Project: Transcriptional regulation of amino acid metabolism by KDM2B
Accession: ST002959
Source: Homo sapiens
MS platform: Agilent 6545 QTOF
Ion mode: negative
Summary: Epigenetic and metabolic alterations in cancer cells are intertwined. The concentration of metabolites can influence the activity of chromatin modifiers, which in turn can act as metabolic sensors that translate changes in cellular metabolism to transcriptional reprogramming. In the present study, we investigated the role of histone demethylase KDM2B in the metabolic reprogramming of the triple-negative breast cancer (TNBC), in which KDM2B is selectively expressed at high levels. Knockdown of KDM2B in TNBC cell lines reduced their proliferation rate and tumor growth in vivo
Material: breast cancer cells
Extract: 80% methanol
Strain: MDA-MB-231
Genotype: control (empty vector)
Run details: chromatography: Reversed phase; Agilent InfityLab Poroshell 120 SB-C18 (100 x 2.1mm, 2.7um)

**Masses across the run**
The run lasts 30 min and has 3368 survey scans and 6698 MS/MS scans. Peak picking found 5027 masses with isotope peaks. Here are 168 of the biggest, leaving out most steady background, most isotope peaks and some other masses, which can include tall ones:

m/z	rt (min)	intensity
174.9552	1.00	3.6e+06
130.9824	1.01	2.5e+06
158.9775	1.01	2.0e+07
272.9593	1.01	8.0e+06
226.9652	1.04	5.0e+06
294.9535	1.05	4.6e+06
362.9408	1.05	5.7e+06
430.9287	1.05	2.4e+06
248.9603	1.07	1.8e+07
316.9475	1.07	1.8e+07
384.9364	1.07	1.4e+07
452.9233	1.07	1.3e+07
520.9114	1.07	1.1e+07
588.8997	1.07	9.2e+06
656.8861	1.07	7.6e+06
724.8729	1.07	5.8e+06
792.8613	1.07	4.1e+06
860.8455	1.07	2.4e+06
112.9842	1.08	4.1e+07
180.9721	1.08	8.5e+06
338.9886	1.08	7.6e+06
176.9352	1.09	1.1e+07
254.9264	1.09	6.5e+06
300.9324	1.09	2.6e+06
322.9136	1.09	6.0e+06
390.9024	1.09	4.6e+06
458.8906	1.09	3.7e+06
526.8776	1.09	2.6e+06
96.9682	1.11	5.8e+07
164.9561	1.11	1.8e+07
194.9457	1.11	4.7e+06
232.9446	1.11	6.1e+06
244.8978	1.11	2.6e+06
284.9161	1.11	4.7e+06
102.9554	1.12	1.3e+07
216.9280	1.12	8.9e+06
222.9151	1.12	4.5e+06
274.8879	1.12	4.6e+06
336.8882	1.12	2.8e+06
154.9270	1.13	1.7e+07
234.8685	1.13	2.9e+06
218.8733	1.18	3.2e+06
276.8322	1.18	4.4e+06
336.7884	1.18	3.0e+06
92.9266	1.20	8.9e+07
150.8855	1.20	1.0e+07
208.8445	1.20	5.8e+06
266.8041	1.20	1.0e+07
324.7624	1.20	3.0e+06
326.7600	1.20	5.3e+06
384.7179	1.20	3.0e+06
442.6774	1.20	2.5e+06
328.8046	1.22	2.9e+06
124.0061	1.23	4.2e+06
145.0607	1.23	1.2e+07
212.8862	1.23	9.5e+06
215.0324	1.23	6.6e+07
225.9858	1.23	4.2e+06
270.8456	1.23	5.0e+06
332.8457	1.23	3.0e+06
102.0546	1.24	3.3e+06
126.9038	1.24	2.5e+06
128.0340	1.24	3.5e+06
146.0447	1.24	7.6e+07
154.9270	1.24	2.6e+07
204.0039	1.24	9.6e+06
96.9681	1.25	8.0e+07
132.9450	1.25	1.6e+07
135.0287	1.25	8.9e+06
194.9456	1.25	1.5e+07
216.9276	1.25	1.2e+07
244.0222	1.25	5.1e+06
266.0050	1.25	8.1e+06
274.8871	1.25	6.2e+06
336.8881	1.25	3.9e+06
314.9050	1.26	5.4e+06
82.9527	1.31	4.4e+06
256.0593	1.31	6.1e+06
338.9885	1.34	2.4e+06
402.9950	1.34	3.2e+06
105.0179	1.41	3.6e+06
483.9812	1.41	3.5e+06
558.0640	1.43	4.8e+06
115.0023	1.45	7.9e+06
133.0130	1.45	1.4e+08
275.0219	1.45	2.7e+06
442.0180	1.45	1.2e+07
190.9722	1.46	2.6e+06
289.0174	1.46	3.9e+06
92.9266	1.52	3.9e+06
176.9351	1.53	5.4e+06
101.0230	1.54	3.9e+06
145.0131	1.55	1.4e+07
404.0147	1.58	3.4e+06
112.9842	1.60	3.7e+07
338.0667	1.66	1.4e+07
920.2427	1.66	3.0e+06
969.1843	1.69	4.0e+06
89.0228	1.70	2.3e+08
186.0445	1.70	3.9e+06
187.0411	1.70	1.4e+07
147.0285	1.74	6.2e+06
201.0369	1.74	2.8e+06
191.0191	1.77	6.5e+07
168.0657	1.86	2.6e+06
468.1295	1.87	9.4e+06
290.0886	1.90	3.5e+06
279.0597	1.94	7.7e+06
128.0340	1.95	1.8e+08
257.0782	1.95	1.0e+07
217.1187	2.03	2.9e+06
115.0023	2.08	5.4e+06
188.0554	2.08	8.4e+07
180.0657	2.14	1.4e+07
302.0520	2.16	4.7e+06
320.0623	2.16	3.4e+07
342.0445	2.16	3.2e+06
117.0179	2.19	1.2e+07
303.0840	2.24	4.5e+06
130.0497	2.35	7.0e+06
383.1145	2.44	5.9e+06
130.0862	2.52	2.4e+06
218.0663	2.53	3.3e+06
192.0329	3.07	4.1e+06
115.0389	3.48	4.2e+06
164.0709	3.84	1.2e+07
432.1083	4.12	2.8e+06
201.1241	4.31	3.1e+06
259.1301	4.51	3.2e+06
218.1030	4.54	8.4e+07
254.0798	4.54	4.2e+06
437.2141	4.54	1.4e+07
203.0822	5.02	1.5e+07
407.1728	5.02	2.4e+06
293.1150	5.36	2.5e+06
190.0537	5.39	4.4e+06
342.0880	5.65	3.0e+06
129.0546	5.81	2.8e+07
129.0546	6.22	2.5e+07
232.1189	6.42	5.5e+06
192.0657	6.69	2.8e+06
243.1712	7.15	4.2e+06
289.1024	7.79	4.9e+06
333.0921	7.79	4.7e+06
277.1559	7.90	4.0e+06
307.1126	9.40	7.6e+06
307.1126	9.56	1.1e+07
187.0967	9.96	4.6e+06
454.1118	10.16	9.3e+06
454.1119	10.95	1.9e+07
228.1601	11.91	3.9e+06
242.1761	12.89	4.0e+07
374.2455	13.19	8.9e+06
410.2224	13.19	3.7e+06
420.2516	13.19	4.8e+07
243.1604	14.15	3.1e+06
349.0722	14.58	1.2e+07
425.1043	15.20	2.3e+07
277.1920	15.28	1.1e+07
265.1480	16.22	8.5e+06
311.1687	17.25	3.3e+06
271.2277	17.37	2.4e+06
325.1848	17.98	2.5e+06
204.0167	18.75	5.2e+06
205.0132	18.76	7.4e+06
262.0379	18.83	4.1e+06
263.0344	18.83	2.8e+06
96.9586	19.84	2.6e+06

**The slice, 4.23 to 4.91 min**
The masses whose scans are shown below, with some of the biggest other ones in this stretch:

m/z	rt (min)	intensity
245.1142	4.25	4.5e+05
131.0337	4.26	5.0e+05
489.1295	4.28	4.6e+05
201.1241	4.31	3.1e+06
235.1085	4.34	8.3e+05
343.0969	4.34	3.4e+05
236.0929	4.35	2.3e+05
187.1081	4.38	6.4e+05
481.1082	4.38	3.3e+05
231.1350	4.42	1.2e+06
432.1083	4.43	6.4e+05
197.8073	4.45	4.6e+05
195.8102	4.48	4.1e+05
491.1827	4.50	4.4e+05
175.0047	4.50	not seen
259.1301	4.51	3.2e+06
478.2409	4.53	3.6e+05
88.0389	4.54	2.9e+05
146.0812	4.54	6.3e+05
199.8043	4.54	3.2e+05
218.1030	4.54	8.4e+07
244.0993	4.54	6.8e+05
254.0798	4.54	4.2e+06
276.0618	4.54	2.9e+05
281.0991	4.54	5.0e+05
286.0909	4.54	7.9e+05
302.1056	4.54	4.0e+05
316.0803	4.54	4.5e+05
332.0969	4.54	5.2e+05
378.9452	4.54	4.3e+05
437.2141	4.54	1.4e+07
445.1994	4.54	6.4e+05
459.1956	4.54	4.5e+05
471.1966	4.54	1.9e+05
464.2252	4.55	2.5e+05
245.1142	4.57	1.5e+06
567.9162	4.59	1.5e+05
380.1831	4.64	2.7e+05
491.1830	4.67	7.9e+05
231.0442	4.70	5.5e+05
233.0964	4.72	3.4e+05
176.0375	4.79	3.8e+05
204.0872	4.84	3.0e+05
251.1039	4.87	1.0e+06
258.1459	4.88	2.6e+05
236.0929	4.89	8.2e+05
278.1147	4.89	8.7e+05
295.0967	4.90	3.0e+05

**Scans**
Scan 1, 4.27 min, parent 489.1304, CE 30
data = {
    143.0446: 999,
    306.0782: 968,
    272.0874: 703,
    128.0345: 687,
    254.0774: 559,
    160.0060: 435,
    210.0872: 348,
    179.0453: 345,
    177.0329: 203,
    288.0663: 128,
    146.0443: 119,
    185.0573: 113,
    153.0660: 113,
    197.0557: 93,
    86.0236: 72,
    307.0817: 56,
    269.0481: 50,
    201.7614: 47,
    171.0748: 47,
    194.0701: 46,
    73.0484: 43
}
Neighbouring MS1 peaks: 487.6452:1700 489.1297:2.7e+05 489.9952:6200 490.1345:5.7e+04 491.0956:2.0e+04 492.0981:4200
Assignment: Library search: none. No formula scored well.

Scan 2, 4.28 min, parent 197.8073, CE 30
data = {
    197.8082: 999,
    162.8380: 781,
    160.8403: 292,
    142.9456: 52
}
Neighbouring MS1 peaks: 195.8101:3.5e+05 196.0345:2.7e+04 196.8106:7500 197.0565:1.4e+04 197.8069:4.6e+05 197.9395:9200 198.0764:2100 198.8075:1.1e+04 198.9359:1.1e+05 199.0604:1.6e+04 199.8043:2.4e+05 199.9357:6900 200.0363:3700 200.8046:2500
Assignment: Reads as inorganic or metal-containing ion.

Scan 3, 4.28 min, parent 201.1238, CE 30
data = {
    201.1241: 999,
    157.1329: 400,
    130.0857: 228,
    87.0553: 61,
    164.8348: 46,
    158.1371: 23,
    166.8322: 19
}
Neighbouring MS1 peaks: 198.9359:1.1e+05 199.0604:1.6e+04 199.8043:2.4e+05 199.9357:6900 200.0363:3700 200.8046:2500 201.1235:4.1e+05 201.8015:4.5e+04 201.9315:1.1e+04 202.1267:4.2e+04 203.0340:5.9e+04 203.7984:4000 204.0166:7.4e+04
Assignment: [M-H]- of C9H18N2O3; a weak lead is Ala-Leu, CC(C)CC(NC(=O)C(C)N)C(=O)O or something close to it. Class: Carboxylic acids and derivatives.
Annotated peaks: 87.0553 C3H7N2O-; 130.0857 C6H12NO2-; 157.1329 C8H17N2O-; 201.1241 C9H17N2O3- (precursor)

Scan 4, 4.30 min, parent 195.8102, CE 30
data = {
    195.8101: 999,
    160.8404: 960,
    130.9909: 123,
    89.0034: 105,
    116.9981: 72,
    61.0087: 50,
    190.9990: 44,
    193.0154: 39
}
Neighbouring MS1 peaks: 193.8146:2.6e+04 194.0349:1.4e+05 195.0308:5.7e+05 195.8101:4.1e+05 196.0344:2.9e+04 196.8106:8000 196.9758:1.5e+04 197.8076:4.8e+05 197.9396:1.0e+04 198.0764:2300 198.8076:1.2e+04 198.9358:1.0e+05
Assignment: Reads as inorganic or metal-containing ion. The spectrum may be mixed.

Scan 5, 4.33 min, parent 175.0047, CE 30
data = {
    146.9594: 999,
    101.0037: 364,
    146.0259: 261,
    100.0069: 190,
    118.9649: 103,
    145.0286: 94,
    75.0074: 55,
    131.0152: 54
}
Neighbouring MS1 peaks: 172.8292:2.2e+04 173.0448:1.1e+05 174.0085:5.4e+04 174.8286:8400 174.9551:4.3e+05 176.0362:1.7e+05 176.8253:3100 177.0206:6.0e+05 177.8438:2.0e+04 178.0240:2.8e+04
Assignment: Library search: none. No formula scored well. Neutral losses: C2H2O3 to 101.0037.

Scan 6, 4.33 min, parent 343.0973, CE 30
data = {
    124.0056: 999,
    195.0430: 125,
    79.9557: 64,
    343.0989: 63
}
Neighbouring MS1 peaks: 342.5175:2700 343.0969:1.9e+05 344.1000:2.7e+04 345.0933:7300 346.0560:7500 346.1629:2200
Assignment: C14H19N2O6S-; most likely C14H20N2O6S as [M-H]-. No structure assigned. Class: Carboxylic acids and derivatives.
Annotated peaks: 124.0056 C2H6NO3S-
Possible structures for C14H20N2O6S [M-H]- (probability): CC(NC(Cc1ccccc1)C(=O)O)C(=O)NCCS(=O)(=O)O (in silico): 0.14; none of these: 0.86

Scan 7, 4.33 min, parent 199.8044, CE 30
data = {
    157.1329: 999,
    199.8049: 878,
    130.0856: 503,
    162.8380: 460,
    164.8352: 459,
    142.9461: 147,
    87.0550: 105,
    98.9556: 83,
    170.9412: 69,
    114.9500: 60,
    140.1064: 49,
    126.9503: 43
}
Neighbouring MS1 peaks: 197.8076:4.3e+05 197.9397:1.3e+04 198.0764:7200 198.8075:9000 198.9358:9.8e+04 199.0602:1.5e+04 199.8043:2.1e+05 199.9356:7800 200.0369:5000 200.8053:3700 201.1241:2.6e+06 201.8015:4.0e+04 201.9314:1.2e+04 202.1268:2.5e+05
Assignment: Reads as inorganic or metal-containing ion.

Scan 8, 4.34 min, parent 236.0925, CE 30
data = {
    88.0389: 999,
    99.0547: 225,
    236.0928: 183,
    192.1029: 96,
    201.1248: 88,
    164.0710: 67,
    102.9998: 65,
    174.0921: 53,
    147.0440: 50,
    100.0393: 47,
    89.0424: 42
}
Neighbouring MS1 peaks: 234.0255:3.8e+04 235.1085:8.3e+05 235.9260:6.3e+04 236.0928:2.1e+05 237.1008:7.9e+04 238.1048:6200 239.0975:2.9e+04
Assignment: [M-H]- of C12H15NO4: 1-carboxyethylphenylalanine, CC(NC(Cc1ccccc1)C(=O)O)C(=O)O, or an isomer much like it. Class: Carboxylic acids and derivatives.
Annotated peaks: 88.0389 C3H6NO2-; 100.0393 C4H6NO2-; 147.0440 C9H7O2-; 164.0710 C9H10NO2-; 236.0928 C12H14NO4- (precursor)
Possible structures for C12H15NO4 [M-H]- (probability): 1-carboxyethylphenylalanine, CC(NC(Cc1ccccc1)C(=O)O)C(=O)O: 0.43; none of these: 0.57

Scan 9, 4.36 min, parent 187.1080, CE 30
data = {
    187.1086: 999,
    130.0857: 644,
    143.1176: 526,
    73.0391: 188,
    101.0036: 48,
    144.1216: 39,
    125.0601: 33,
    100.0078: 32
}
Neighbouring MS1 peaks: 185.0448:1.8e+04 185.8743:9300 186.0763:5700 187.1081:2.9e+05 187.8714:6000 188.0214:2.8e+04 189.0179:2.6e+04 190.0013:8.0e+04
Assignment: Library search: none. No formula scored well. Neutral losses: CO2 to 143.1176.

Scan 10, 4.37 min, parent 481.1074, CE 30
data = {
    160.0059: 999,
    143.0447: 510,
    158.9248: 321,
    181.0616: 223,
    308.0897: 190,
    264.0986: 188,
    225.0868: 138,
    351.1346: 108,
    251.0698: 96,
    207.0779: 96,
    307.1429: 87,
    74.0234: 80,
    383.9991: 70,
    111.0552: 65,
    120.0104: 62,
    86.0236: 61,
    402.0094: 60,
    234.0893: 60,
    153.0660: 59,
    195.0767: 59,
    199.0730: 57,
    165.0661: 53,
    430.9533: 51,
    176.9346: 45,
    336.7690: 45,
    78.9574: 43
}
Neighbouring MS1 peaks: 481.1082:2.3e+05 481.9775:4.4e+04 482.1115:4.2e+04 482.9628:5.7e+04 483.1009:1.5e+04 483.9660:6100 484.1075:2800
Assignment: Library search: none. No formula scored well.

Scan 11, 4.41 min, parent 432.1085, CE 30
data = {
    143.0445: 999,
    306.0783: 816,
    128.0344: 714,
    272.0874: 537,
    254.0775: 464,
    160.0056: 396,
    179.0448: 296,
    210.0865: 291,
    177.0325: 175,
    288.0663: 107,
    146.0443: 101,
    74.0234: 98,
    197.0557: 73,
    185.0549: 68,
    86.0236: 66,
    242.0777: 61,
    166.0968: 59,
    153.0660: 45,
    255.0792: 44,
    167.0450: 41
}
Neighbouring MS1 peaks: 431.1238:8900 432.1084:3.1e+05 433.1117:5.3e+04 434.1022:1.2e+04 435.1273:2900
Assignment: C16H22N3O9S-; most likely C16H23N3O9S as [M-H]-. No structure assigned. Class: Carboxylic acids and derivatives.
Annotated peaks: 74.0234 C2H4NO2-; 86.0236 C3H4NO2-; 128.0344 C5H6NO3-; 143.0445 C5H7N2O3-; 146.0443 C5H8NO4-; 153.0660 C7H9N2O2-; 160.0056 C5H6NO3S-; 166.0968 C8H12N3O-; 167.0450 C7H7N2O3-; 179.0448 C8H7N2O3-; 185.0549 C7H9N2O4-; 197.0557 C8H9N2O4-; 210.0865 C9H12N3O3-; 254.0775 C12H14O6-•; 288.0663 C15H14NO3S-; 306.0783 C15H16NO4S-

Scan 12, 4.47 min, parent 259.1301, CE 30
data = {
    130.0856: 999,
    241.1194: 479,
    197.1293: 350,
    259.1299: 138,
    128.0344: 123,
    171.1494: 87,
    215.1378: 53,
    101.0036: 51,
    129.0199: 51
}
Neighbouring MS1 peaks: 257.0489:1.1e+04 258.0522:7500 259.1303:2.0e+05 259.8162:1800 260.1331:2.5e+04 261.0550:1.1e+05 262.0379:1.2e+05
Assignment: Tentative composition C11H19N2O5-. This spectrum alone may not be enough to confirm it.
Annotated peaks: 128.0344 C5H6NO3-; 130.0856 C6H12NO2-; 171.1494 C9H19N2O-; 215.1378 C10H19N2O3-; 259.1299 C11H19N2O5- (precursor)
Possible structures for C11H20N2O5 [M-H]- (probability): gamma-Glutamylleucine, CC(C)CC(NC(=O)CCC(N)C(=O)O)C(=O)O: 0.12; gamma-Glu-Ile, CCC(C)C(NC(=O)CCC(N)C(=O)O)C(=O)O: 0.09; none of these: 0.79

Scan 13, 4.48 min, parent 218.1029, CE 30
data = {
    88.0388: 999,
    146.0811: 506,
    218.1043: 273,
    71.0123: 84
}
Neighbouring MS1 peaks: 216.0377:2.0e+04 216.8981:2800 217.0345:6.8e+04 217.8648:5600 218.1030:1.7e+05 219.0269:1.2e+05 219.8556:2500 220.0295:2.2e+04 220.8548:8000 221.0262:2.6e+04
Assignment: C9H17NO5, seen as [M-H]-; assigned to pantothenic acid, CC(C)(CO)C(O)C(=O)NCCC(=O)O. Class: Organooxygen compounds.
Annotated peaks: 71.0123 C3H3O2-; 88.0388 C3H6NO2-; 146.0811 C6H12NO3- (piece *NC(=O)C(O)C(C)(C)CO)
Possible structures for C9H17NO5 [M-H]- (probability): pantothenic acid, CC(C)(CO)C(O)C(=O)NCCC(=O)O: 0.97; none of these: 0.03

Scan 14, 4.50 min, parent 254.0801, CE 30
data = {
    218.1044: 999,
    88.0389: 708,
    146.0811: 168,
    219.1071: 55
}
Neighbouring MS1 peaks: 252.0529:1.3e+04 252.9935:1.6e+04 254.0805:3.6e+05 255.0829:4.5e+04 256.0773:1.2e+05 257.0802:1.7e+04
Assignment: Appears at about the same time as scan 13, and the two masses fit one molecule, C9H17NO5, as [M-H]- there and [M+Cl]- here. The ion is then C9H17ClNO5-.

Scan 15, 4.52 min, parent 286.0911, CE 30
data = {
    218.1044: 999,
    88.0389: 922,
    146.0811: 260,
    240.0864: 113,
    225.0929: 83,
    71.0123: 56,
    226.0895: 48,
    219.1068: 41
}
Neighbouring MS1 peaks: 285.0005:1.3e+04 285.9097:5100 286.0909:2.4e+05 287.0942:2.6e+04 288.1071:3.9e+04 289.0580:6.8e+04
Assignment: Elutes with scan 13, and the two masses fit one molecule, C9H17NO5, as [M-H]- there and [M-H+HCOONa]- here. So this ion is probably C10H17NNaO7-.
Annotated peaks: 71.0123 C3H3O2-; 88.0389 C3H6NO2-; 146.0811 C6H12NO3-

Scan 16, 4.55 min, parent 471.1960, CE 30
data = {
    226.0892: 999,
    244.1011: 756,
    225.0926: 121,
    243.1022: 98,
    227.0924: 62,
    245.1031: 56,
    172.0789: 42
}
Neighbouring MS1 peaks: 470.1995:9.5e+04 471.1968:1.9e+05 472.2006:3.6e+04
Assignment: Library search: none. Candidate ion formulas, none certain: C25H31N2O5S-, score 0.69. If right, neutral C25H32N2O5S, [M-H]-. If C25H31N2O5S-: peaks explained: 226.0892 C11H16NO2S-, 225.0926 C12H17O2S-, 172.0789 C8H14NOS-.

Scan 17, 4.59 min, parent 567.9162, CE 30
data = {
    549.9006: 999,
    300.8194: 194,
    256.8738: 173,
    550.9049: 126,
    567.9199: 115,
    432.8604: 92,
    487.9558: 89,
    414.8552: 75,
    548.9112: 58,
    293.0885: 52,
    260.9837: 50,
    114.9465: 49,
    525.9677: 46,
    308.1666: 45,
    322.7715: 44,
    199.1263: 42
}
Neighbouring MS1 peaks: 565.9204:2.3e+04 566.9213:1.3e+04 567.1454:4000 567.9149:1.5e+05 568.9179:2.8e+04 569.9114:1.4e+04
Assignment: Reads as inorganic or metal-containing ion.

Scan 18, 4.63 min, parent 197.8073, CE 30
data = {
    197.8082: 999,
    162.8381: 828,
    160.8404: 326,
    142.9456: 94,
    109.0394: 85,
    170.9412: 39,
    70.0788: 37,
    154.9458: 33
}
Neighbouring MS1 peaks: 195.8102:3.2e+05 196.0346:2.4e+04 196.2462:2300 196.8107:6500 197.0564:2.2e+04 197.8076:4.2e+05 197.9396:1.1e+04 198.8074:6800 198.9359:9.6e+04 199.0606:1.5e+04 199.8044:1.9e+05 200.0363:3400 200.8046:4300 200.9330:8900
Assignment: Reads as inorganic or metal-containing ion.

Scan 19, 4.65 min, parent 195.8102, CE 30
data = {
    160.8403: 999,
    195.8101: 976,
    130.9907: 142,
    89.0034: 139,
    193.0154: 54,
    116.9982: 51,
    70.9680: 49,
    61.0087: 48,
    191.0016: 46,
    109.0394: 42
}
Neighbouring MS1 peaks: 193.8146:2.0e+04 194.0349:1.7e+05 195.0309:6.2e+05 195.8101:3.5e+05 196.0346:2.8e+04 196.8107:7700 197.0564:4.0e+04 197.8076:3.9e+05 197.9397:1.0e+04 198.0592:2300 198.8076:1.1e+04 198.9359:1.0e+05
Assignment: Reads as inorganic or metal-containing ion. The spectrum may be mixed.

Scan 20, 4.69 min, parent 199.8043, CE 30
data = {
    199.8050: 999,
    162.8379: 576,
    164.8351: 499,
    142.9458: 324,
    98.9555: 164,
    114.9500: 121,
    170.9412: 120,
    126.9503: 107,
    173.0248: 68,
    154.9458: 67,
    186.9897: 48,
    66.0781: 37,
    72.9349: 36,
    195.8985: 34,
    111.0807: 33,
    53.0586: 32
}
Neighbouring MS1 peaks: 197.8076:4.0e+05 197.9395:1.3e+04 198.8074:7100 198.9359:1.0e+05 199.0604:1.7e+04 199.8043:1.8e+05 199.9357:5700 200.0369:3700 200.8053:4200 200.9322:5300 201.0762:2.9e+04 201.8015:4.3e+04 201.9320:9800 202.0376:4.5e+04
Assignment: Reads as inorganic or metal-containing ion.

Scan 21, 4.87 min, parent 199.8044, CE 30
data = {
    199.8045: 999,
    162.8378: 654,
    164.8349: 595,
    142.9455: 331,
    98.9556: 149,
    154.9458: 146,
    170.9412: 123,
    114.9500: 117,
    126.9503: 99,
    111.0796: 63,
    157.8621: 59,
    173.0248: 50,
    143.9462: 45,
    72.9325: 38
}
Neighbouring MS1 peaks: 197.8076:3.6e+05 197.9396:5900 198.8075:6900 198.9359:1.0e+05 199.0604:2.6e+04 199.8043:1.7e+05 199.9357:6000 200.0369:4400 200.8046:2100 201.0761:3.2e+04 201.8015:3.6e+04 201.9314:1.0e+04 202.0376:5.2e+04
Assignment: Reads as inorganic or metal-containing ion.

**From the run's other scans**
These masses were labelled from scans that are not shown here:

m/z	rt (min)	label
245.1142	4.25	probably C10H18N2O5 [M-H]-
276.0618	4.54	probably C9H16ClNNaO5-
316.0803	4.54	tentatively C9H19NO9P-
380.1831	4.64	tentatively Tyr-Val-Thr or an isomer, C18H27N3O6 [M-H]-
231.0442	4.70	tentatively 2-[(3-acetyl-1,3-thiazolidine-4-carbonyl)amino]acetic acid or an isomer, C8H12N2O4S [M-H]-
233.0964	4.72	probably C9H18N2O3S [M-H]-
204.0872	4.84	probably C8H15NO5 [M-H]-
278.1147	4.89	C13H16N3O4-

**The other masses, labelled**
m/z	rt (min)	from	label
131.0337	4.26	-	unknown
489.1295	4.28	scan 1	unknown
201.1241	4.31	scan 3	tentatively Ala-Leu or an isomer, C9H18N2O3 [M-H]-
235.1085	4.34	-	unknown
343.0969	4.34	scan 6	probably C14H20N2O6S [M-H]-
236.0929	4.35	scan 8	1-carboxyethylphenylalanine or an isomer, C12H15NO4 [M-H]-
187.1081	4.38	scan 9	unknown
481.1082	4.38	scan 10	unknown
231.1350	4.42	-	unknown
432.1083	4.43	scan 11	probably C16H23N3O9S [M-H]-
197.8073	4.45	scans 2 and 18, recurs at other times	probably an inorganic or metal-containing ion (perhaps background, or a peak's tail)
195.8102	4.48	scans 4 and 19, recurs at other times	probably an inorganic or metal-containing ion (perhaps background, or a peak's tail)
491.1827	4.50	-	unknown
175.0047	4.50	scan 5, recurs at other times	unknown (perhaps background, or a peak's tail)
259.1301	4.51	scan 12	tentatively C11H19N2O5-
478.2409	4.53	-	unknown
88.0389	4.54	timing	probably an in-source fragment of the molecule that gives 218.1030 (pantothenic acid)
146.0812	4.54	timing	probably an in-source fragment of the molecule that gives 218.1030 (pantothenic acid)
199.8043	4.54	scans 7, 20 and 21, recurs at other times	probably an inorganic or metal-containing ion (perhaps background, or a peak's tail)
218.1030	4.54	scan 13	pantothenic acid, C9H17NO5 [M-H]-
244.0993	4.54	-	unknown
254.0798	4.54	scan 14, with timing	probably [M+Cl]- of the molecule that gives 218.1030 (pantothenic acid)
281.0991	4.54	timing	probably [M+NO3]- of the molecule that gives 218.1030 (pantothenic acid)
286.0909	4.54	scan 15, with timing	probably [M-H+HCOONa]- of the molecule that gives 218.1030 (pantothenic acid)
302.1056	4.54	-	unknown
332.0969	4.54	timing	probably [M+CF3COO]- of the molecule that gives 218.1030 (pantothenic acid)
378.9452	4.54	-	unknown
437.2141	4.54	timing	probably [2M-H]- of the molecule that gives 218.1030 (pantothenic acid)
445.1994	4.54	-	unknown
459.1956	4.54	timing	probably [2M+Na-2H]- of the molecule that gives 218.1030 (pantothenic acid)
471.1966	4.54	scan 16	unknown
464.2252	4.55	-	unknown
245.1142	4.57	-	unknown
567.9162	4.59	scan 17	probably an inorganic or metal-containing ion
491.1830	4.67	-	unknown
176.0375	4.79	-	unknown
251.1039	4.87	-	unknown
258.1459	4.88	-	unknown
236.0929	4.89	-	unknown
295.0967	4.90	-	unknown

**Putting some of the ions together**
- At 4.54 min, 9 masses probably come from one molecule, pantothenic acid (C9H17NO5): 218.1030 [M-H]-, 254.0798 [M+Cl]-, 281.0991 [M+NO3]-, 286.0909 [M-H+HCOONa]-, 332.0969 [M+CF3COO]-, 437.2141 [2M-H]-, 459.1956 [2M+Na-2H]-, 88.0389 fragment and 146.0812 fragment.